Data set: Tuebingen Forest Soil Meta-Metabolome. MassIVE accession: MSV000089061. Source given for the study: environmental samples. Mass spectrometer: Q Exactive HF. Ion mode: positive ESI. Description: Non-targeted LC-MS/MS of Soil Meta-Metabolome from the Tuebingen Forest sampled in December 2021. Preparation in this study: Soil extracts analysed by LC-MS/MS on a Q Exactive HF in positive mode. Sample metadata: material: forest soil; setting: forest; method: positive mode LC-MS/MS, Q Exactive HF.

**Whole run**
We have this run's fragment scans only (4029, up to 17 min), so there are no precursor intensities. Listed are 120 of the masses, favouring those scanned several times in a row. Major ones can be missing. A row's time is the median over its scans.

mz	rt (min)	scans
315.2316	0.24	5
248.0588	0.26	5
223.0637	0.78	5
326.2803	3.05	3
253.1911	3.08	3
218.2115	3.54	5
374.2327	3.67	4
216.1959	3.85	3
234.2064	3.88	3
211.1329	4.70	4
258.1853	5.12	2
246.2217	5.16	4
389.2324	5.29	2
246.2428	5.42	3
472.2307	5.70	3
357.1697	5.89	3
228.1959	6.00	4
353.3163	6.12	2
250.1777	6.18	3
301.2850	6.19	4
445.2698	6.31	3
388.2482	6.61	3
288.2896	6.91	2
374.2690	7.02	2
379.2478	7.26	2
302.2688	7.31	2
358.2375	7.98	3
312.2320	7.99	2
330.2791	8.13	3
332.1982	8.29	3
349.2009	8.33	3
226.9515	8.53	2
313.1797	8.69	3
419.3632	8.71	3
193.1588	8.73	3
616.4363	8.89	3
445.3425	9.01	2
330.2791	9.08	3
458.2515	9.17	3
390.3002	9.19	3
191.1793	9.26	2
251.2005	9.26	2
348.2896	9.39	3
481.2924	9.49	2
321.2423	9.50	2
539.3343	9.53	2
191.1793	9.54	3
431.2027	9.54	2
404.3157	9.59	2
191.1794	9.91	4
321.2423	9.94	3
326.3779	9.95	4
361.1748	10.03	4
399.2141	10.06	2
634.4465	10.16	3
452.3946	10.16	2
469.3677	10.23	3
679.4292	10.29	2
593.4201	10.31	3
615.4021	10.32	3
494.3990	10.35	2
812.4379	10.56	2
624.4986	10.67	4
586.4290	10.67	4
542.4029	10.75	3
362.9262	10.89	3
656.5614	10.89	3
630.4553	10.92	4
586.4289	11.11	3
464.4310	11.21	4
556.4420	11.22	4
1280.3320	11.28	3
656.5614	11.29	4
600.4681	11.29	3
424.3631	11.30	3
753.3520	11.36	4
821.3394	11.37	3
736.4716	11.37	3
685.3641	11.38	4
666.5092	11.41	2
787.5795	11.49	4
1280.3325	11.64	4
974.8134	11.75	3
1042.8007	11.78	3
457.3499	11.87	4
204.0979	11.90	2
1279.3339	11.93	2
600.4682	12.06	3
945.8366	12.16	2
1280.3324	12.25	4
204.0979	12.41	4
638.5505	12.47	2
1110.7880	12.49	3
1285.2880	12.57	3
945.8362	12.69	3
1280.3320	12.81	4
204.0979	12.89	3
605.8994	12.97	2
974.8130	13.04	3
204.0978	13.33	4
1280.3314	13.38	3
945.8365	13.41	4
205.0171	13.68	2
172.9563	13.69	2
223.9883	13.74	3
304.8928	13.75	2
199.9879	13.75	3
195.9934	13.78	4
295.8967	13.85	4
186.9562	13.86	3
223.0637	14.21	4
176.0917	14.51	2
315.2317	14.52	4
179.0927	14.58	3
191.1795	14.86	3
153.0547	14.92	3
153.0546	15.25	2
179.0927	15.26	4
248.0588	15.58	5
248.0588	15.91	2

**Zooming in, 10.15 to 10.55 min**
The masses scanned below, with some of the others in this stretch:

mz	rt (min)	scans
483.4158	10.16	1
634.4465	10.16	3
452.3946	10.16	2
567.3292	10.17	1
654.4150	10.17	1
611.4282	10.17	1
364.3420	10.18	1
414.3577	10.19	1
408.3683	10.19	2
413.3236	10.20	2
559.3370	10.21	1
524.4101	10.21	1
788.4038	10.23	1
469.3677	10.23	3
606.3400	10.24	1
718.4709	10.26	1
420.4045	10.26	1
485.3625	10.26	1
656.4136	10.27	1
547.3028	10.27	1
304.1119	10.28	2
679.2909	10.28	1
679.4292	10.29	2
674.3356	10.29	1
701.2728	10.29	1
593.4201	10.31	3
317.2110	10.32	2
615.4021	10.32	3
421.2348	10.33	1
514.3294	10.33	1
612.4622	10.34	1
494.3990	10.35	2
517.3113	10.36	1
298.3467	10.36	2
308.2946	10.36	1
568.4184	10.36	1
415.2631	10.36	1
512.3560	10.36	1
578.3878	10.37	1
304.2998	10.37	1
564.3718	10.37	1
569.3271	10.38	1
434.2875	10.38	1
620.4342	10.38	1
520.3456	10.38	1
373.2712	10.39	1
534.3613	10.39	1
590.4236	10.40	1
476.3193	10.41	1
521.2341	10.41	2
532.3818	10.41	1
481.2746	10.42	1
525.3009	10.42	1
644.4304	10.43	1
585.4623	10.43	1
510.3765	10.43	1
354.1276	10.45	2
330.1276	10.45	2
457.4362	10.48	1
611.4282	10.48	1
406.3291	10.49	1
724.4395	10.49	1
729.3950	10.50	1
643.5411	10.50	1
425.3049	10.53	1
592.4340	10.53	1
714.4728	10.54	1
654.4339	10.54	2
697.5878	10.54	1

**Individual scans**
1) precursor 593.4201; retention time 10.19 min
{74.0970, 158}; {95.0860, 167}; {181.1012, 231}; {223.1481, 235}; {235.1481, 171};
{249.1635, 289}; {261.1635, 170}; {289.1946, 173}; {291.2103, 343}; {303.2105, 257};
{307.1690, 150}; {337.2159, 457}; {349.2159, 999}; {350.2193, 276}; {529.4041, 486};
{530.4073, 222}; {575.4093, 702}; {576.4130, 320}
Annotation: Tentative composition C38H57O5+.
Fragment ions:
- 95.0860 C7H11+
- 181.1012 C14H13+
- 223.1481 C17H19+
- 235.1481 C18H19+
- 249.1635 C19H21+
- 261.1635 C20H21+
- 303.2105 C23H27+
- 307.1690 C21H23O2+
- 529.4041 C37H53O2+
- 575.4093 C38H55O4+

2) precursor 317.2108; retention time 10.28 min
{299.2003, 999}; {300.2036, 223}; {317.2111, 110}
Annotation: Ion C20H29O3+, likely [M+H]+ of C20H28O3; structure open.
Fragment ions:
- 299.2003 C20H27O2+
- 317.2111 C20H29O3+ (precursor)
Ranked candidates for C20H28O3 [M+H]+:
- CC1(C)CCCC2(C)C3C=C4OC(=O)C=C4C(C)(O)C3CCC12 (0.31)
- CC1(C)CCCC2(C)C1CCC1(O)Cc3occc(=O)c3CC12 (0.06)
- not listed (0.63)

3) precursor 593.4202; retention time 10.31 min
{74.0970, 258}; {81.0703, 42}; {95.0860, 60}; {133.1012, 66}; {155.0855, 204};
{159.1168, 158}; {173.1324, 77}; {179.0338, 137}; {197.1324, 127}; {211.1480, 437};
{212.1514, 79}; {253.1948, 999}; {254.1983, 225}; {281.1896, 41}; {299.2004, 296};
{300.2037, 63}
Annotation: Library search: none. No formula scored well. By mass alone: 173.1324 C13H17+, 159.1168 C12H15+, 155.0855 C12H11+, 95.0860 C7H11+, 74.0970 C4H12N+.

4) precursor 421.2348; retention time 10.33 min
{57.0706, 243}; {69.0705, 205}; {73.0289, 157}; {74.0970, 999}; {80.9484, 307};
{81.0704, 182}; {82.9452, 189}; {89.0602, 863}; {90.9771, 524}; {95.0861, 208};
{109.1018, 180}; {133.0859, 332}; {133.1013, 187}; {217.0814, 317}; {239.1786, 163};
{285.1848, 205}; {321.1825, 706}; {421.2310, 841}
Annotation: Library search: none. No formula scored well. By mass alone: 109.1018 C8H13+, 95.0861 C7H11+, 89.0602 C4H9O2+, 81.0704 C6H9+, 74.0970 C4H12N+, 73.0289 C3H5O2+. Commonly read as 89.0602 (polyethylene glycol unit), though other structures fit.

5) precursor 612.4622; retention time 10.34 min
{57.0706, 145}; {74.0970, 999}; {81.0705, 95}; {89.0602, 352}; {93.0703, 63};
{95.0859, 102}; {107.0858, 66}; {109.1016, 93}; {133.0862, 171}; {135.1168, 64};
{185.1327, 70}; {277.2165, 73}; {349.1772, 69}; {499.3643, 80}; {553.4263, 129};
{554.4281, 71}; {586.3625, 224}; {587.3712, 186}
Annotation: Tentative composition C38H62NO5+.
Fragment ions:
- 57.0706 C4H9+
- 74.0970 C4H12N+
- 81.0705 C6H9+
- 93.0703 C7H9+
- 95.0859 C7H11+
- 107.0858 C8H11+
- 109.1016 C8H13+
- 135.1168 C10H15+
- 185.1327 C14H17+
- 277.2165 C18H29O2+
- 553.4263 C36H57O4+

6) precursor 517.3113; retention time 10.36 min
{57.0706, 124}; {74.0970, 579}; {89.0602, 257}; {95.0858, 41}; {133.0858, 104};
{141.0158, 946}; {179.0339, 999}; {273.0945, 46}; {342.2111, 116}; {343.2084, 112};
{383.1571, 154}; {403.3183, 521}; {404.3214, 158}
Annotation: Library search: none. No formula scored well. By mass alone: 89.0602 C4H9O2+, 74.0970 C4H12N+. Commonly read as 89.0602 (polyethylene glycol unit), though other structures fit.

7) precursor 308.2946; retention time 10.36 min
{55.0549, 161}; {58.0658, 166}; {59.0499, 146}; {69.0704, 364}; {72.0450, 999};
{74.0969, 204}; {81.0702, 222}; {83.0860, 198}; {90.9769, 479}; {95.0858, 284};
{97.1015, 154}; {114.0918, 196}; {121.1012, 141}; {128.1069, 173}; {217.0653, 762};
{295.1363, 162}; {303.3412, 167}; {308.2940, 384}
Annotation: Ion C20H38NO+, likely [M+H]+ of C20H37NO; structure open.
Fragment ions:
- 55.0549 C4H7+
- 58.0658 C3H8N+
- 59.0499 C3H7O+
- 69.0704 C5H9+
- 72.0450 C3H6NO+
- 74.0969 C4H12N+
- 81.0702 C6H9+
- 83.0860 C6H11+
- 95.0858 C7H11+
- 97.1015 C7H13+
- 114.0918 C6H12NO+
- 128.1069 C7H14NO+
- 308.2940 C20H38NO+ (precursor)

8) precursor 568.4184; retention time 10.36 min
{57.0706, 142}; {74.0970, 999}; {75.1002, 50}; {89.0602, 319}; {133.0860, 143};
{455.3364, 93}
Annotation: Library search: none. Candidate ion formulas, none certain: C30H59NNaO7+, score 0.11. By mass alone: 89.0602 C4H9O2+, 74.0970 C4H12N+. Commonly read as 89.0602 (polyethylene glycol unit), though other structures fit.

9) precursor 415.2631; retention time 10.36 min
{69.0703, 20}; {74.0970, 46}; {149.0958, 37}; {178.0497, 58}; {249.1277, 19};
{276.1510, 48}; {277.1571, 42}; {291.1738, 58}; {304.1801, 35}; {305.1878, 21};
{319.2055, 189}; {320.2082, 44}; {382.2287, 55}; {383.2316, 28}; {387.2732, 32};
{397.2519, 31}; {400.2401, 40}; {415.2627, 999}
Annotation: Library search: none. No formula scored well. By mass alone: 74.0970 C4H12N+, 69.0703 C5H9+.

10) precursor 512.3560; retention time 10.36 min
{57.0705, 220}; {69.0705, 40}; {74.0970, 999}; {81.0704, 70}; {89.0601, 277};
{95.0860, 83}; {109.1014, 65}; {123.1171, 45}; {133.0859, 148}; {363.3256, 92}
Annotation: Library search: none. Candidate ion formulas, none certain: C26H51NNaO7+, score 0.12. By mass alone: 109.1014 C8H13+, 95.0860 C7H11+, 89.0601 C4H9O2+, 81.0704 C6H9+, 74.0970 C4H12N+. Commonly read as 89.0601 (polyethylene glycol unit), though other structures fit.

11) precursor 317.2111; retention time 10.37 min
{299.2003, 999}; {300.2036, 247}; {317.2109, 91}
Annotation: Ion C20H29O3+, likely [M+H]+ of C20H28O3; structure open.
Fragment ions:
- 299.2003 C20H27O2+
- 317.2109 C20H29O3+ (precursor)

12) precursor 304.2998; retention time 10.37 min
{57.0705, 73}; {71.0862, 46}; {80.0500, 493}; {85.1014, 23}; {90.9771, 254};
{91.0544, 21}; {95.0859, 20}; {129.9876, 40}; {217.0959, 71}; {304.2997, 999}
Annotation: Tentatively Cetylpyridinium, CCCCCCCCCCCCCCCC[n+]1ccccc1 or a related isomer (C21H38N, [M]+). Class: Pyridines and derivatives.
Fragment ions:
- 57.0705 C4H9+
- 71.0862 C5H11+
- 80.0500 C5H6N+
- 85.1014 C6H13+
- 91.0544 C7H7+
- 95.0859 C7H11+
- 304.2997 C21H38N+ (precursor)

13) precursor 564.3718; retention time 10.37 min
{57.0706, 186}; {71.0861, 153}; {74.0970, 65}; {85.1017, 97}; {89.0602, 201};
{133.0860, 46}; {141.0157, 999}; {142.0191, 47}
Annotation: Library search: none. Candidate ion formulas, none certain: C26H55NNaO10+, score 0.52. Top candidate: [M+Na]+ of C26H55NO10. Under C26H55NNaO10+: fragment formulas: 89.0602 C4H9O2+, 85.1017 C6H13+, 74.0970 C4H12N+, 71.0861 C5H11+, 57.0706 C4H9+.

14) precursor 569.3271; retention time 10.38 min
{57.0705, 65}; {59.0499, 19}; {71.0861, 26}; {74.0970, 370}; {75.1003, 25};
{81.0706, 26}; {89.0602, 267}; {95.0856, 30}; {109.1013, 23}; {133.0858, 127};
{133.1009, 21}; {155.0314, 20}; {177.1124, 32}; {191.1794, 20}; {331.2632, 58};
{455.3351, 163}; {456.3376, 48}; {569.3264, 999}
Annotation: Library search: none. No formula scored well. By mass alone: 109.1013 C8H13+, 95.0856 C7H11+, 89.0602 C4H9O2+, 74.0970 C4H12N+, 71.0861 C5H11+. Commonly read as 89.0602 (polyethylene glycol unit), though other structures fit.

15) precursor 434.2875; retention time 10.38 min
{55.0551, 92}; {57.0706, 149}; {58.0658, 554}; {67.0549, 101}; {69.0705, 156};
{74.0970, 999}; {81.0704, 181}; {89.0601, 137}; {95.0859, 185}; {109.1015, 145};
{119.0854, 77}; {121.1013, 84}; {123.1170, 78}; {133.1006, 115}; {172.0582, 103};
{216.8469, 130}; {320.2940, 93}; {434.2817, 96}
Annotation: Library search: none. No formula scored well. By mass alone: 123.1170 C9H15+, 119.0854 C9H11+, 109.1015 C8H13+, 95.0859 C7H11+, 89.0601 C4H9O2+, 81.0704 C6H9+, 74.0970 C4H12N+.

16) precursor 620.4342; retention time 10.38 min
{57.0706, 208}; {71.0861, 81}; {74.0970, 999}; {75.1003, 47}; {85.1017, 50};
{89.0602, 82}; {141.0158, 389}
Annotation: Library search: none. Candidate ion formulas, none certain: C30H63NNaO10+, score 0.09. By mass alone: 89.0602 C4H9O2+, 74.0970 C4H12N+, 71.0861 C5H11+.

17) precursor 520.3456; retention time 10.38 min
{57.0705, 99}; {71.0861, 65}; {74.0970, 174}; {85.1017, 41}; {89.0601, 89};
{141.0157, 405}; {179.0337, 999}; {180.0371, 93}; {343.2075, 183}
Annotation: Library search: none. No formula scored well. By mass alone: 89.0601 C4H9O2+, 74.0970 C4H12N+, 71.0861 C5H11+.

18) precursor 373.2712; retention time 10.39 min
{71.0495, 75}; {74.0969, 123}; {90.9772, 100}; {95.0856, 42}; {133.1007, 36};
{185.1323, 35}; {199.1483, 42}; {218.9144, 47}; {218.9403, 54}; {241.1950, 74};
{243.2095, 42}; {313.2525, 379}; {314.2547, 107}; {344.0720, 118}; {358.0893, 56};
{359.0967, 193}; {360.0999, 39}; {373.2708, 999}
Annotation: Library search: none. No formula scored well. By mass alone: 95.0856 C7H11+, 74.0969 C4H12N+, 71.0495 C4H7O+.

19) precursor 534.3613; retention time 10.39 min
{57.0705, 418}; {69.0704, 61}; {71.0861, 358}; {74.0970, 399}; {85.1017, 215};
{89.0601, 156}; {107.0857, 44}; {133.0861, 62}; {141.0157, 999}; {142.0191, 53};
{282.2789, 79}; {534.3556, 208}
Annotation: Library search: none. No formula scored well. By mass alone: 89.0601 C4H9O2+, 85.1017 C6H13+, 74.0970 C4H12N+, 71.0861 C5H11+, 69.0704 C5H9+. Commonly read as 89.0601 (polyethylene glycol unit), though other structures fit.

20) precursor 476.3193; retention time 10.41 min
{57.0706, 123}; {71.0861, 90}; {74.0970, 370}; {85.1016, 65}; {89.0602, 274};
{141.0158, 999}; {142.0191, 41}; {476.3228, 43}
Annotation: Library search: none. Candidate ion formulas, none certain: C22H47NNaO8+, score 0.20. By mass alone: 89.0602 C4H9O2+, 85.1016 C6H13+, 74.0970 C4H12N+, 71.0861 C5H11+. Commonly read as 89.0602 (polyethylene glycol unit), though other structures fit.

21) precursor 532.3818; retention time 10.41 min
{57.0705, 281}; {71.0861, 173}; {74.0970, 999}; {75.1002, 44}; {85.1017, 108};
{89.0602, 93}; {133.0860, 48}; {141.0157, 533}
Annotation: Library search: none. Candidate ion formulas, none certain: C26H55NNaO8+, score 0.10. By mass alone: 89.0602 C4H9O2+, 85.1017 C6H13+, 74.0970 C4H12N+, 71.0861 C5H11+.

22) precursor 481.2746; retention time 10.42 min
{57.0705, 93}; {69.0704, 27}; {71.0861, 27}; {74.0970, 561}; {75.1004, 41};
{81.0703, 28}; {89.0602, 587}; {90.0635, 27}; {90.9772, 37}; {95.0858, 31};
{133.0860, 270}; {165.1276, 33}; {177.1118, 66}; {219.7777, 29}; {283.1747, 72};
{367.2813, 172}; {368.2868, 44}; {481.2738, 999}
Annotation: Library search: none. No formula scored well. By mass alone: 165.1276 C11H17O+, 95.0858 C7H11+, 89.0602 C4H9O2+, 74.0970 C4H12N+. Commonly read as 89.0602 (polyethylene glycol unit), though other structures fit.

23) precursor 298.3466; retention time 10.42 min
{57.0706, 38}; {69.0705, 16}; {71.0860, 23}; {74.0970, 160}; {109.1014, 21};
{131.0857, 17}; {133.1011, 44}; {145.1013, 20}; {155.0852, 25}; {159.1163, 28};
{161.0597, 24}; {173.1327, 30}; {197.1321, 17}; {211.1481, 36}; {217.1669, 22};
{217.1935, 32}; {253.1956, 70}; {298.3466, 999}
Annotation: The ion is C20H44N+.

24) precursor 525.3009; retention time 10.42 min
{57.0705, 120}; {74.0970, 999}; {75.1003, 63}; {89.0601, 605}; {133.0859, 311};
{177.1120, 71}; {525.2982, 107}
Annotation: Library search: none. No formula scored well. By mass alone: 89.0601 C4H9O2+, 74.0970 C4H12N+. Commonly read as 89.0601 (polyethylene glycol unit), though other structures fit.

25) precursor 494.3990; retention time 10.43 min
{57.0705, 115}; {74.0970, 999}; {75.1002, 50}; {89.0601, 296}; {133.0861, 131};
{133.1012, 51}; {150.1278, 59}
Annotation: Tentative composition C33H52NO2+.
Fragment ions:
- 57.0705 C4H9+
- 74.0970 C4H12N+
- 150.1278 C10H16N+

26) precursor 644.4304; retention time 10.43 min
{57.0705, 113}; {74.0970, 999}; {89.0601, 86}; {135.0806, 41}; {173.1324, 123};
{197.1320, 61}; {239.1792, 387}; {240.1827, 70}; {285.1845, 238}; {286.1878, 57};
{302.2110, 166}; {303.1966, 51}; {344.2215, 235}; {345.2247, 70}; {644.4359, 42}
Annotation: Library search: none. No formula scored well. By mass alone: 173.1324 C13H17+, 89.0601 C4H9O2+, 74.0970 C4H12N+.

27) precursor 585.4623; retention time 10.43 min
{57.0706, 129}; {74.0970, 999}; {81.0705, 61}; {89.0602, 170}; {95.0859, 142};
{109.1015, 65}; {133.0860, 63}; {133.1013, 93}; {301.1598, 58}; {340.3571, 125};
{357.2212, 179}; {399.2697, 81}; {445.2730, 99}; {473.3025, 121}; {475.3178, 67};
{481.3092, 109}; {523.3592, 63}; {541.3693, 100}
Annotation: Tentative composition C36H61N2O4+.
Fragment ions:
- 57.0706 C4H9+
- 74.0970 C4H12N+
- 81.0705 C6H9+
- 95.0859 C7H11+
- 109.1015 C8H13+
- 301.1598 C22H21O+

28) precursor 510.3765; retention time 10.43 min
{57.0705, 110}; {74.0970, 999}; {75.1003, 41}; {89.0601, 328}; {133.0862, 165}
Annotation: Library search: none. No formula scored well. By mass alone: 89.0601 C4H9O2+, 74.0970 C4H12N+. Commonly read as 89.0601 (polyethylene glycol unit), though other structures fit.

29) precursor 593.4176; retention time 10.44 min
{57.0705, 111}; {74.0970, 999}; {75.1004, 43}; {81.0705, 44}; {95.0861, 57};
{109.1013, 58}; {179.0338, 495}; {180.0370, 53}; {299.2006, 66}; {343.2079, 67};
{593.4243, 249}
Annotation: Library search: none. No formula scored well. By mass alone: 109.1013 C8H13+, 95.0861 C7H11+, 74.0970 C4H12N+.

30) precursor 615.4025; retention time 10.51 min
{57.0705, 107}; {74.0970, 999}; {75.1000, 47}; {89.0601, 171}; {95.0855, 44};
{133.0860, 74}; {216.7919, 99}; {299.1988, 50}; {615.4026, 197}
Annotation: Tentative composition C38H56NaO5+. Another ion of the same compound would help confirm this. Some main peaks are unassigned, so the spectrum may be mixed.

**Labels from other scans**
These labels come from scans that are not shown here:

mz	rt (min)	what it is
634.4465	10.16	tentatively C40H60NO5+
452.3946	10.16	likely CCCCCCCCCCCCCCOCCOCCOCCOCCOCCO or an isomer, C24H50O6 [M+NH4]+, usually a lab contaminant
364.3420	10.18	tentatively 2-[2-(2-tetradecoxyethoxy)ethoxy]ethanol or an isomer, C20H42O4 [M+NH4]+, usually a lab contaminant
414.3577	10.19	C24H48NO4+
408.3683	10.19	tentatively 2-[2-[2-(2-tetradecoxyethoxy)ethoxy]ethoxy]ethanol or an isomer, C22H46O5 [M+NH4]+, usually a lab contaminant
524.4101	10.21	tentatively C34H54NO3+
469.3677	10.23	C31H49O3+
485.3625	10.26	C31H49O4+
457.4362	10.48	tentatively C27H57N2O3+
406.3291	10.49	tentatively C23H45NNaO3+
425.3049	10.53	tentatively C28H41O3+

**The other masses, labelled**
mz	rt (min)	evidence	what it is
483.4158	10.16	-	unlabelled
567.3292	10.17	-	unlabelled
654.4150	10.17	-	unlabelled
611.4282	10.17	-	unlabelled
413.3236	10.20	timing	probably [M+Na]+ of the molecule that gives 408.3683 (C22H46O5), usually a lab contaminant
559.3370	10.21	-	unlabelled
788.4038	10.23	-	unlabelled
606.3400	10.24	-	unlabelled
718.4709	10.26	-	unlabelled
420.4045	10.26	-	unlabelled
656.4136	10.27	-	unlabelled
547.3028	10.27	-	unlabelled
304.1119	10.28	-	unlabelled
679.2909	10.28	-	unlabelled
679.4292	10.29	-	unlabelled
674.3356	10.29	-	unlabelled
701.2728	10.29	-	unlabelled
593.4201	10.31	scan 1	tentatively C38H57O5+
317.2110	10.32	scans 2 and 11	probably C20H28O3 [M+H]+
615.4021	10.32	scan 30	tentatively C38H56NaO5+ (the spectrum may be mixed)
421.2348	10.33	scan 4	unlabelled
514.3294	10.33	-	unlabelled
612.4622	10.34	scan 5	tentatively C38H62NO5+
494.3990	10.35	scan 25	tentatively C33H52NO2+
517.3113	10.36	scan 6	unlabelled
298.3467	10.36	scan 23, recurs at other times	probably C20H44N+ (perhaps background, or a peak's tail)
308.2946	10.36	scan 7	probably C20H37NO [M+H]+
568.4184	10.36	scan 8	unlabelled
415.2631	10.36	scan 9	unlabelled
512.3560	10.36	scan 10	unlabelled
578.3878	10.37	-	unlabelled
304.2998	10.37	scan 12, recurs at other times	tentatively Cetylpyridinium or an isomer, C21H38N [M]+, usually a lab contaminant (perhaps background, or a peak's tail)
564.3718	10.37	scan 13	unlabelled
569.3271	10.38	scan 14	unlabelled
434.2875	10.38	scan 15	unlabelled
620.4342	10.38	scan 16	unlabelled
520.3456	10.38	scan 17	unlabelled
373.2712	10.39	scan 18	unlabelled
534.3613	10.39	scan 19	unlabelled
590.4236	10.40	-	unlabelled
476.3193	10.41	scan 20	unlabelled
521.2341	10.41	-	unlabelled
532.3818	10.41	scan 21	unlabelled
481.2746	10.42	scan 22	unlabelled
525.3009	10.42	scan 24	unlabelled
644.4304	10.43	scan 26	unlabelled
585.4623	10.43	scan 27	tentatively C36H61N2O4+
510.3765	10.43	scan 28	unlabelled
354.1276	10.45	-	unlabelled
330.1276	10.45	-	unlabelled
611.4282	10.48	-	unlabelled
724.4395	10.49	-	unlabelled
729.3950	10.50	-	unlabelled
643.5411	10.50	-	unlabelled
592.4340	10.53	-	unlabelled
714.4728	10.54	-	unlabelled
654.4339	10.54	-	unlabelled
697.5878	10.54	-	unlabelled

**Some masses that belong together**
- At 10.19 min, 2 masses probably come from one molecule, tentatively 2-[2-[2-(2-tetradecoxyethoxy)ethoxy]ethoxy]ethanol or an isomer (C22H46O5), usually a lab contaminant: 408.3683 [M+NH4]+ and 413.3236 [M+Na]+.